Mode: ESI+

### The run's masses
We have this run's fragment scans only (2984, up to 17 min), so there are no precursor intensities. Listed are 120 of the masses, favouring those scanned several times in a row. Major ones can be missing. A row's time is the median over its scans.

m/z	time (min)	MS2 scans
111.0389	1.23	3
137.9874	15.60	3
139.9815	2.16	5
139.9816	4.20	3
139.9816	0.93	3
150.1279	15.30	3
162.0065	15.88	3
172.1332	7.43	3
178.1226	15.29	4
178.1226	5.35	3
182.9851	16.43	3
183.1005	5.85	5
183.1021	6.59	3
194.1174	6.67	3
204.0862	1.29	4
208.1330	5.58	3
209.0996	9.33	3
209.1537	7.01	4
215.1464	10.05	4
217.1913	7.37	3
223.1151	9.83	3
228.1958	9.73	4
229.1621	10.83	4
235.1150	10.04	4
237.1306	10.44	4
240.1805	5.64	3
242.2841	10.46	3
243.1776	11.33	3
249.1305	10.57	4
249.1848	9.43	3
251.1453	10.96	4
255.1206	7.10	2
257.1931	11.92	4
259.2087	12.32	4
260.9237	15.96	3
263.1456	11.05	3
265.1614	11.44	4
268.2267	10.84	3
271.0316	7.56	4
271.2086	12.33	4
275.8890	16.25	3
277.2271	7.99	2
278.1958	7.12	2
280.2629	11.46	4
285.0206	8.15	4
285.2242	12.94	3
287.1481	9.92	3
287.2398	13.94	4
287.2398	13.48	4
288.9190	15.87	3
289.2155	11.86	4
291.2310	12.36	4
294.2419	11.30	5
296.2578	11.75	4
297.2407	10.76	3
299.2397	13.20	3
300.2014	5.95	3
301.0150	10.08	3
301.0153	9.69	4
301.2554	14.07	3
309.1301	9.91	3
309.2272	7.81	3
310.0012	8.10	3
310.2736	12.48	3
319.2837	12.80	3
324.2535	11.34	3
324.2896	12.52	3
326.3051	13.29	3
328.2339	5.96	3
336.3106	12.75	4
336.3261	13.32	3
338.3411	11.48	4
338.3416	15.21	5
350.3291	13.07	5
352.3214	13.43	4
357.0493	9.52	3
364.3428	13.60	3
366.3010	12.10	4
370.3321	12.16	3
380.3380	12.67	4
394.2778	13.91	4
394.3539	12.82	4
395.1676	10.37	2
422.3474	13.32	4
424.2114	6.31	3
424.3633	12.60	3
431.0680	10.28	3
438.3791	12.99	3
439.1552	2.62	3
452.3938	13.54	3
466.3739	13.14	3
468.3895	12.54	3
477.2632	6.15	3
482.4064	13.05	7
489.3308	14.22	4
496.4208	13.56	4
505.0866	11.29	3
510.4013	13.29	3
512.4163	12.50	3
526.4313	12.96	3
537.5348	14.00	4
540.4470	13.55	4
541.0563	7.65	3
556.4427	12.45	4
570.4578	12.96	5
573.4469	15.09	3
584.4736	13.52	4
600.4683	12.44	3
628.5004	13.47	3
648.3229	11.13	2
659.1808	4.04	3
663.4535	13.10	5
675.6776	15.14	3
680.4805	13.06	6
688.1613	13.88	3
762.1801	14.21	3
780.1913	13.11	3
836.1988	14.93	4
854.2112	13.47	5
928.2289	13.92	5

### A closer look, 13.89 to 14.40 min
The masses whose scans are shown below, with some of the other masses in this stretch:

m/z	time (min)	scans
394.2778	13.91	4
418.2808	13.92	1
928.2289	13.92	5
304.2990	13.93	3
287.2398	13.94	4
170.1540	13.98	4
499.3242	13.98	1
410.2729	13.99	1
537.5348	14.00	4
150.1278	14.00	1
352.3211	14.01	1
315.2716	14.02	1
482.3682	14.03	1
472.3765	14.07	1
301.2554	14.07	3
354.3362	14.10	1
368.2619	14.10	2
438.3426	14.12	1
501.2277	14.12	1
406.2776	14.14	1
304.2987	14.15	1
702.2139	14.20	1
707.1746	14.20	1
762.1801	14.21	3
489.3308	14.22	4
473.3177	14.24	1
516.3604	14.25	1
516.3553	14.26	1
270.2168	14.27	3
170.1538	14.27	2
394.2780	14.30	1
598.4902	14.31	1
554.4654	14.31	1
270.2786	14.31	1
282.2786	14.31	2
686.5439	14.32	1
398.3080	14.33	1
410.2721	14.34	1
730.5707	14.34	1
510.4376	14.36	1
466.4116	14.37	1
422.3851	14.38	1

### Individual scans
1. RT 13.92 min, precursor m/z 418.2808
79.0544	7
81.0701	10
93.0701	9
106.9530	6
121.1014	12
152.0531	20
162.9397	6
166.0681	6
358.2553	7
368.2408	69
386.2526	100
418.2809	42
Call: By mass alone: 121.1014 C9H13+, 93.0701 C7H9+, 81.0701 C6H9+, 79.0544 C6H7+.

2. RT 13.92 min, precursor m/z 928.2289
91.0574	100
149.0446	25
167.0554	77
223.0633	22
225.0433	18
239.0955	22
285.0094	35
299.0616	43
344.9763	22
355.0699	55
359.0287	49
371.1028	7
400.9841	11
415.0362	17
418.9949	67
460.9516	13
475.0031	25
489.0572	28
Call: Reads as siloxane background ion.

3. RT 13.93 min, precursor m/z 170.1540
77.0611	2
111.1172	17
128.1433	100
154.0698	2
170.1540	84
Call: Likely formula C10H19NO ([M+H]+, ion C10H20NO+).
Peak formulas, by exact mass:
170.1540: C10H20NO+ (precursor)
128.1433: C8H18N+ (loss of C2H2O)
111.1172: C8H15+ (loss of C2H5NO)

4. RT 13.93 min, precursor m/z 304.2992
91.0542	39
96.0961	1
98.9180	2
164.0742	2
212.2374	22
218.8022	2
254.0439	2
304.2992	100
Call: The ion is C21H38N+. Likely class: Benzene and substituted derivatives.
Peak formulas, by exact mass:
304.2992: C21H38N+ (precursor)
212.2374: C14H30N+ (loss of C7H8)
91.0542: C7H7+

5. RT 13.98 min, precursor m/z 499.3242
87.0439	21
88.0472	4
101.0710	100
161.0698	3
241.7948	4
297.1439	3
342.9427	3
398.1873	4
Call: By mass alone: 101.0710 C4H9N2O+, 87.0439 C4H7O2+.

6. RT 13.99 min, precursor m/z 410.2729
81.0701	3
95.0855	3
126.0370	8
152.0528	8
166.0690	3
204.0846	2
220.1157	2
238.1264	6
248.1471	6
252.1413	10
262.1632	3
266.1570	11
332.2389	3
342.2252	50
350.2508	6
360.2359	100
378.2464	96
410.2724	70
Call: Likely formula C23H39NO3S ([M+H]+, ion C23H40NO3S+).
Peak formulas, by exact mass:
410.2724: C23H40NO3S+ (precursor)
378.2464: C22H36NO2S+ (loss of CH4O)
360.2359: C22H34NOS+
350.2508: C21H36NOS+ (loss of C2H4O2)
342.2252: C22H32NS+
266.1570: C15H24NOS+ (loss of C8H16O2)
252.1413: C14H22NOS+ (loss of C9H18O2)
248.1471: C15H22NS+ (loss of C8H18O3)
238.1264: C13H20NOS+ (loss of C10H20O2)
152.0528: C8H10NS+
126.0370: C6H8NS+

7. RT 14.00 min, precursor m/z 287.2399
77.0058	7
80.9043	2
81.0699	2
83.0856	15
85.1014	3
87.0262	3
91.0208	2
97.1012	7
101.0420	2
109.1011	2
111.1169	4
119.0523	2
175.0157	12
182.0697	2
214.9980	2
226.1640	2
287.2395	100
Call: Likely formula C17H34OS ([M+H]+, ion C17H35OS+). This scan alone may not settle the call.
Peak formulas, by exact mass:
287.2395: C17H35OS+ (precursor)
119.0523: C5H11OS+ (loss of C12H24)
111.1169: C8H15+ (loss of C9H20OS)
109.1011: C8H13+
101.0420: C5H9S+ (loss of C12H26O)
97.1012: C7H13+ (loss of C10H22OS)
91.0208: C3H7OS+ (loss of C14H28)
87.0262: C4H7S+
85.1014: C6H13+
83.0856: C6H11+
81.0699: C6H9+
77.0058: C2H5OS+

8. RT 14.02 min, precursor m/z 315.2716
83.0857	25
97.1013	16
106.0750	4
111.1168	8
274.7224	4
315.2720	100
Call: Tentative formulas, best first: C19H39OS+ 0.09. By mass alone: 111.1168 C8H15+, 97.1013 C7H13+, 83.0857 C6H11+.

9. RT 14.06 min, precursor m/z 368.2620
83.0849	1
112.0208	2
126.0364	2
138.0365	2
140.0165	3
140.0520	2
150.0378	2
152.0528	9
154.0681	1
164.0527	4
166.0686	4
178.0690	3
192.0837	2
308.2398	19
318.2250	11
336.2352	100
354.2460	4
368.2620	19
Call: Likely formula C21H37NO2S ([M+H]+, ion C21H38NO2S+). Likely class: Azoles.
Candidates for C21H37NO2S [M+H]+, with the chance of each:
CCCCCCCCCCCCCCCc1sc(C)nc1C(=O)OC (in silico) (15%)
CCCCCCCCCCCCCCCCc1scnc1C(=O)OC (in silico) (6%)
methyl 2-amino-5-pentadecylthiophene-3-carboxylate, CCCCCCCCCCCCCCCc1cc(C(=O)OC)c(N)s1 (4%)
none of these (75%)
Peak formulas, by exact mass:
368.2620: C21H38NO2S+ (precursor)
336.2352: C20H34NOS+ (loss of CH4O)
318.2250: C20H32NS+
308.2398: C19H34NS+ (loss of C2H4O2)
166.0686: C9H12NS+
152.0528: C8H10NS+

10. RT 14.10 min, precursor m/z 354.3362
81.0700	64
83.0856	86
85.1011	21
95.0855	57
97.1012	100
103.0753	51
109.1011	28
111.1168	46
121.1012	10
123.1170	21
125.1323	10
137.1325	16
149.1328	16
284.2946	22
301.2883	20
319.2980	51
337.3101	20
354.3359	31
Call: The ion is C22H44NO2+.
Peak formulas, by exact mass:
354.3359: C22H44NO2+ (precursor)
337.3101: C22H41O2+ (loss of NH3)
319.2980: C22H39O+ (loss of H2O + NH3)
301.2883: C22H37+ (loss of 2 H2O + NH3)
284.2946: C18H38NO+ (loss of C4H6O)
149.1328: C11H17+
137.1325: C10H17+
125.1323: C9H17+
123.1170: C9H15+
121.1012: C9H13+
111.1168: C8H15+
109.1011: C8H13+
103.0753: C5H11O2+
97.1012: C7H13+
95.0855: C7H11+
85.1011: C6H13+
83.0856: C6H11+
81.0700: C6H9+

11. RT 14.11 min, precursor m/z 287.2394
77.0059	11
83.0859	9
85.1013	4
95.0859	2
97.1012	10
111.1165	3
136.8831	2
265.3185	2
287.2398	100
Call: Likely formula C17H34OS ([M+H]+, ion C17H35OS+).
Peak formulas, by exact mass:
287.2398: C17H35OS+ (precursor)
111.1165: C8H15+ (loss of C9H20OS)
97.1012: C7H13+ (loss of C10H22OS)
95.0859: C7H11+
85.1013: C6H13+
83.0859: C6H11+
77.0059: C2H5OS+

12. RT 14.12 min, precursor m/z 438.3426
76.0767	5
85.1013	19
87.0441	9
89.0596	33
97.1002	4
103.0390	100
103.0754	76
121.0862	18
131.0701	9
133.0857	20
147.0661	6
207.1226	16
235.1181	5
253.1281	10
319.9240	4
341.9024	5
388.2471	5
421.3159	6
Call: Likely formula C22H44O7 ([M+NH4]+, ion C22H48NO7+).
Candidates for C22H44O7 [M+NH4]+, with the chance of each:
3,6,9,12,15-Pentaoxaheptacosanoicacid, CCCCCCCCCCCCOCCOCCOCCOCCOCC(=O)O (49%)
none of these (51%)
Peak formulas, by exact mass:
421.3159: C22H45O7+ (loss of NH3)
253.1281: C10H21O7+ (loss of C12H27N)
235.1181: C10H19O6+
207.1226: C9H19O5+
147.0661: C6H11O4+
133.0857: C6H13O3+
131.0701: C6H11O3+
121.0862: C5H13O3+
103.0754: C5H11O2+
103.0390: C4H7O3+
97.1002: C7H13+
89.0596: C4H9O2+
87.0441: C4H7O2+
85.1013: C6H13+

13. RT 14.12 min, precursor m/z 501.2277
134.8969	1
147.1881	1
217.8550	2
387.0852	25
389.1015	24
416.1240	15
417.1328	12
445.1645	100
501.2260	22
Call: Tentative formulas, best first: C31H33O6+ 0.47. Neutral losses: C4H8 to 445.1645.

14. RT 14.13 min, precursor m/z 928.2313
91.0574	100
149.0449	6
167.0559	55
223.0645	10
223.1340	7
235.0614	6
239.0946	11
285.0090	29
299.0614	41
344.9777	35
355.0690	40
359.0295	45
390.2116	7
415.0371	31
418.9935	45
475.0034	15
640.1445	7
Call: Reads as siloxane background ion.

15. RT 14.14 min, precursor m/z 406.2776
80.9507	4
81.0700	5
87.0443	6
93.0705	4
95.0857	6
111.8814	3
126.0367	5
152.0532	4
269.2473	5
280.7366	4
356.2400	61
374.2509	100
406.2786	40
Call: Tentative formulas, best first: C24H40NO2S+ 0.26. Neutral losses: CH4O to 374.2509. By mass alone: 95.0857 C7H11+, 87.0443 C4H7O2+.

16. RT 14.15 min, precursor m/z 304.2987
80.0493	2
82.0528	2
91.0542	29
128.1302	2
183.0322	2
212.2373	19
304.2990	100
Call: Likely formula C21H38N ([M]+, ion C21H38N+). Likely class: Benzene and substituted derivatives.
Peak formulas, by exact mass:
304.2990: C21H38N+ (precursor)
212.2373: C14H30N+ (loss of C7H8)
91.0542: C7H7+
80.0493: C5H6N+

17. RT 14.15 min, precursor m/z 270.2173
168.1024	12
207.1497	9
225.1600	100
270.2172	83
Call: Likely formula C14H27N3O2 ([M+H]+, ion C14H28N3O2+).
Peak formulas, by exact mass:
270.2172: C14H28N3O2+ (precursor)
225.1600: C12H21N2O2+ (loss of C2H7N)
207.1497: C12H19N2O+
168.1024: C9H14NO2+ (loss of C5H14N2)

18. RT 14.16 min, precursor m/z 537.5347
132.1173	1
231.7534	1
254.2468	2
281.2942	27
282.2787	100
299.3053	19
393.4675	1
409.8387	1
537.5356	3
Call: [M+H]+ of C34H68N2O2; probably N-[2-(hexadecanoylamino)ethyl]hexadecanamide, CCCCCCCCCCCCCCCC(=O)NCCNC(=O)CCCCCCCCCCCCCCC or a near isomer. Likely class: Fatty Acyls.
Peak formulas, by exact mass:
537.5356: C34H69N2O2+ (precursor)
299.3053: C18H39N2O+
282.2787: C18H36NO+
281.2942: C18H37N2+

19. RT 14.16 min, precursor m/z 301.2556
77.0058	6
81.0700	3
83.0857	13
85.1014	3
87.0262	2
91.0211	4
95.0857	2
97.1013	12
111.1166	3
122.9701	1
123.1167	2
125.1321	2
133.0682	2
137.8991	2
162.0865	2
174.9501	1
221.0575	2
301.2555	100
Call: The ion is C18H37OS+. This scan alone may not settle the call.
Peak formulas, by exact mass:
301.2555: C18H37OS+ (precursor)
133.0682: C6H13OS+ (loss of C12H24)
125.1321: C9H17+ (loss of C9H20OS)
123.1167: C9H15+
111.1166: C8H15+ (loss of C10H22OS)
97.1013: C7H13+
95.0857: C7H11+
91.0211: C3H7OS+
87.0262: C4H7S+
85.1014: C6H13+
83.0857: C6H11+
81.0700: C6H9+
77.0058: C2H5OS+

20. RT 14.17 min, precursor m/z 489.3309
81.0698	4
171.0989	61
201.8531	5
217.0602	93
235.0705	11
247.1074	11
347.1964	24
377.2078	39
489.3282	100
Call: Tentative formulas, best first: C24H51NaO6P+ 0.23.

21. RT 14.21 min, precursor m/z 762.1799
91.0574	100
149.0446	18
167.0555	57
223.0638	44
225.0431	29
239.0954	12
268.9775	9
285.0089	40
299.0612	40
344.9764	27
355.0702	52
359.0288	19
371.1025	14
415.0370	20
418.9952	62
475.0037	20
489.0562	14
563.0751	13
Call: Reads as siloxane background ion.

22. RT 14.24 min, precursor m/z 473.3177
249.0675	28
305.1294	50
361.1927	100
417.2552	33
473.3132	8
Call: Likely formula C29H45O3P ([M+H]+, ion C29H46O3P+). Likely class: Benzene and substituted derivatives.
Candidates for C29H45O3P [M+H]+, with the chance of each:
CC(C)(C)c1ccc(OP(C)(=O)Oc2ccc(C(C)(C)C)cc2C(C)(C)C)c(C(C)(C)C)c1 (25%)
bis(2,4-ditert-butylphenyl) methyl phosphite, COP(Oc1ccc(C(C)(C)C)cc1C(C)(C)C)Oc1ccc(C(C)(C)C)cc1C(C)(C)C (14%)
Cc1cc(C(C)(C)C)c(OP(O)Oc2ccc(C(C)(C)C)cc2C(C)(C)C)c(C(C)(C)C)c1 (11%)
none of these (50%)
Peak formulas, by exact mass:
473.3132: C29H46O3P+ (precursor)
417.2552: C25H38O3P+ (loss of C4H8)
361.1927: C21H30O3P+ (loss of C8H16)
305.1294: C17H22O3P+ (loss of C12H24)
249.0675: C13H14O3P+

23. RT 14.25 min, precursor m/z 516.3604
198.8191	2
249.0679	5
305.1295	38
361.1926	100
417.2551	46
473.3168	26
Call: Tentative formulas, best first: C31H51NO3P+ 0.15.

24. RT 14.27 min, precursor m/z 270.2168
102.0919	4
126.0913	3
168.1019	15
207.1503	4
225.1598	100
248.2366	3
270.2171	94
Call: Likely formula C14H27N3O2 ([M+H]+, ion C14H28N3O2+).
Peak formulas, by exact mass:
270.2171: C14H28N3O2+ (precursor)
225.1598: C12H21N2O2+ (loss of C2H7N)
207.1503: C12H19N2O+
168.1019: C9H14NO2+ (loss of C5H14N2)

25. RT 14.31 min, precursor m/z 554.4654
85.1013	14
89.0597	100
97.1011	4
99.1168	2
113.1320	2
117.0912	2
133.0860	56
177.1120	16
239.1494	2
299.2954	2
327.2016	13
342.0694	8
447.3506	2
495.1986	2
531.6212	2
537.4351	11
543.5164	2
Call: Likely formula C29H60O8 ([M+NH4]+, ion C29H64NO8+). Likely class: Organooxygen compounds.
Candidates for C29H60O8 [M+NH4]+, with the chance of each:
CCCCCCCCCCCCCCCOCCOCCOCCOCCOCCOCCOCCO (48%)
none of these (52%)
Peak formulas, by exact mass:
537.4351: C29H61O8+ (loss of NH3)
327.2016: C14H31O8+
85.1013: C6H13+

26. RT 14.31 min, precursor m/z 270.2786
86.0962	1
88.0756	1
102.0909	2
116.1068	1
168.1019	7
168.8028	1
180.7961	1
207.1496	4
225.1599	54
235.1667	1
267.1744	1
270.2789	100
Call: Ion formula probably C17H36NO+. The call may need more than this one scan.

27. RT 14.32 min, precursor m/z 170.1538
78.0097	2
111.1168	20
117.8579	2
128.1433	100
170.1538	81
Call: Likely formula C10H19NO ([M+H]+, ion C10H20NO+).
Peak formulas, by exact mass:
170.1538: C10H20NO+ (precursor)
128.1433: C8H18N+ (loss of C2H2O)
111.1168: C8H15+ (loss of C2H5NO)

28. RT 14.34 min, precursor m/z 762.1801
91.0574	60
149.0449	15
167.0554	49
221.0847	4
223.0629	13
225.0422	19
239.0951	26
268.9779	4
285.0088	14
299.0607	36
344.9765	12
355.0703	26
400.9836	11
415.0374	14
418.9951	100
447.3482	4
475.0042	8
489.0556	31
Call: Reads as siloxane background ion.

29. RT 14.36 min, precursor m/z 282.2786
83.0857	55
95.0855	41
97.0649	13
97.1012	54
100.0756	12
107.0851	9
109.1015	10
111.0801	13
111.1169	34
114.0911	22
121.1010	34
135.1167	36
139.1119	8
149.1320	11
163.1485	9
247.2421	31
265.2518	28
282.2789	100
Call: A weak lead: FA 18:1 amide, C18H35NO, [M+H]+.
Peak formulas, by exact mass:
282.2789: C18H36NO+ (precursor)
265.2518: C18H33O+ (loss of NH3)
247.2421: C18H31+ (loss of H2O + NH3)
149.1320: C11H17+
139.1119: C9H15O+ (loss of C9H21N)
135.1167: C10H15+
121.1010: C9H13+
114.0911: C6H12NO+ (loss of C12H24)
111.1169: C8H15+ (loss of C10H21NO)
111.0801: C7H11O+ (loss of C11H25N)
109.1015: C8H13+ (loss of C10H23NO)
107.0851: C8H11+
100.0756: C5H10NO+ (loss of C13H26)
97.1012: C7H13+ (loss of C11H23NO)
97.0649: C6H9O+ (loss of C12H27N)
95.0855: C7H11+ (loss of C11H25NO)
83.0857: C6H11+ (loss of C12H25NO)

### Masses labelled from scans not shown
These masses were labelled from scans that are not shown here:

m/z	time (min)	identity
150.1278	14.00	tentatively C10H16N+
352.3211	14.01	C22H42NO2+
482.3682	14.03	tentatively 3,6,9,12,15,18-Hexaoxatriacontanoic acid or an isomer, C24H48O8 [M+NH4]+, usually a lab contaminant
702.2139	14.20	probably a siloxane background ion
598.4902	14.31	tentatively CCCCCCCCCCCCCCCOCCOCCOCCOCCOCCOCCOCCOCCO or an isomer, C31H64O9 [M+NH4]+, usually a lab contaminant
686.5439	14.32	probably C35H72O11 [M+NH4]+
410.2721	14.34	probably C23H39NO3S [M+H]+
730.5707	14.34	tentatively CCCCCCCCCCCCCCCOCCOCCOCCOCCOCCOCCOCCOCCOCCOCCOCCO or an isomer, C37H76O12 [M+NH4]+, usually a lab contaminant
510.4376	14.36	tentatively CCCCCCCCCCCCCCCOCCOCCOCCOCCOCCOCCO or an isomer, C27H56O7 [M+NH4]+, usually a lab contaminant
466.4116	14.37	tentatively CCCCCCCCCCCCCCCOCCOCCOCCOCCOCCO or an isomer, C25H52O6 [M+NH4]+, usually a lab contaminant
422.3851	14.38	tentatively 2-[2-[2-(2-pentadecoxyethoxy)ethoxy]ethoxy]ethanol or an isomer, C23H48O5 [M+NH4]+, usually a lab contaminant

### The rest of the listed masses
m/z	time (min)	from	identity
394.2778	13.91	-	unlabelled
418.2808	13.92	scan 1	unlabelled
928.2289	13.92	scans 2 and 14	probably a siloxane background ion
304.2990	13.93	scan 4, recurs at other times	C21H38N+ (perhaps background, or a peak's tail)
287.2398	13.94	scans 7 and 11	probably C17H34OS [M+H]+
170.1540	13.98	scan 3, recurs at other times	probably C10H19NO [M+H]+ (perhaps background, or a peak's tail)
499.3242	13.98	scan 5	unlabelled
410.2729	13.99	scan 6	probably C23H39NO3S [M+H]+
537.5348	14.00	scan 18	likely N-[2-(hexadecanoylamino)ethyl]hexadecanamide or an isomer, C34H68N2O2 [M+H]+, usually a lab contaminant
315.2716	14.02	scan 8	unlabelled
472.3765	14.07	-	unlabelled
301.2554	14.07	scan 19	probably C18H37OS+
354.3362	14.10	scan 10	C22H44NO2+
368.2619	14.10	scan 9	probably C21H37NO2S [M+H]+
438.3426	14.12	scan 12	probably C22H44O7 [M+NH4]+
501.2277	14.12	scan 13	unlabelled
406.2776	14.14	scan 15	unlabelled
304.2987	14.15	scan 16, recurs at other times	probably C21H38N [M]+ (perhaps background, or a peak's tail)
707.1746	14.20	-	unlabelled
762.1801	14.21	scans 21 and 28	probably a siloxane background ion
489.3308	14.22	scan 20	unlabelled
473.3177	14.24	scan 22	probably C29H45O3P [M+H]+
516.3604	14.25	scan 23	unlabelled
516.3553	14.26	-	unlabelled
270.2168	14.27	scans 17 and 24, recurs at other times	probably C14H27N3O2 [M+H]+ (perhaps background, or a peak's tail)
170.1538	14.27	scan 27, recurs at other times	probably C10H19NO [M+H]+ (perhaps background, or a peak's tail)
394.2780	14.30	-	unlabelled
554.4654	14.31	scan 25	probably C29H60O8 [M+NH4]+, in a PEG-type series, so probably a contaminant
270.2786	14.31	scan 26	tentatively C17H36NO+
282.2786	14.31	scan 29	tentatively FA 18:1 amide, C18H35NO [M+H]+, usually a lab contaminant
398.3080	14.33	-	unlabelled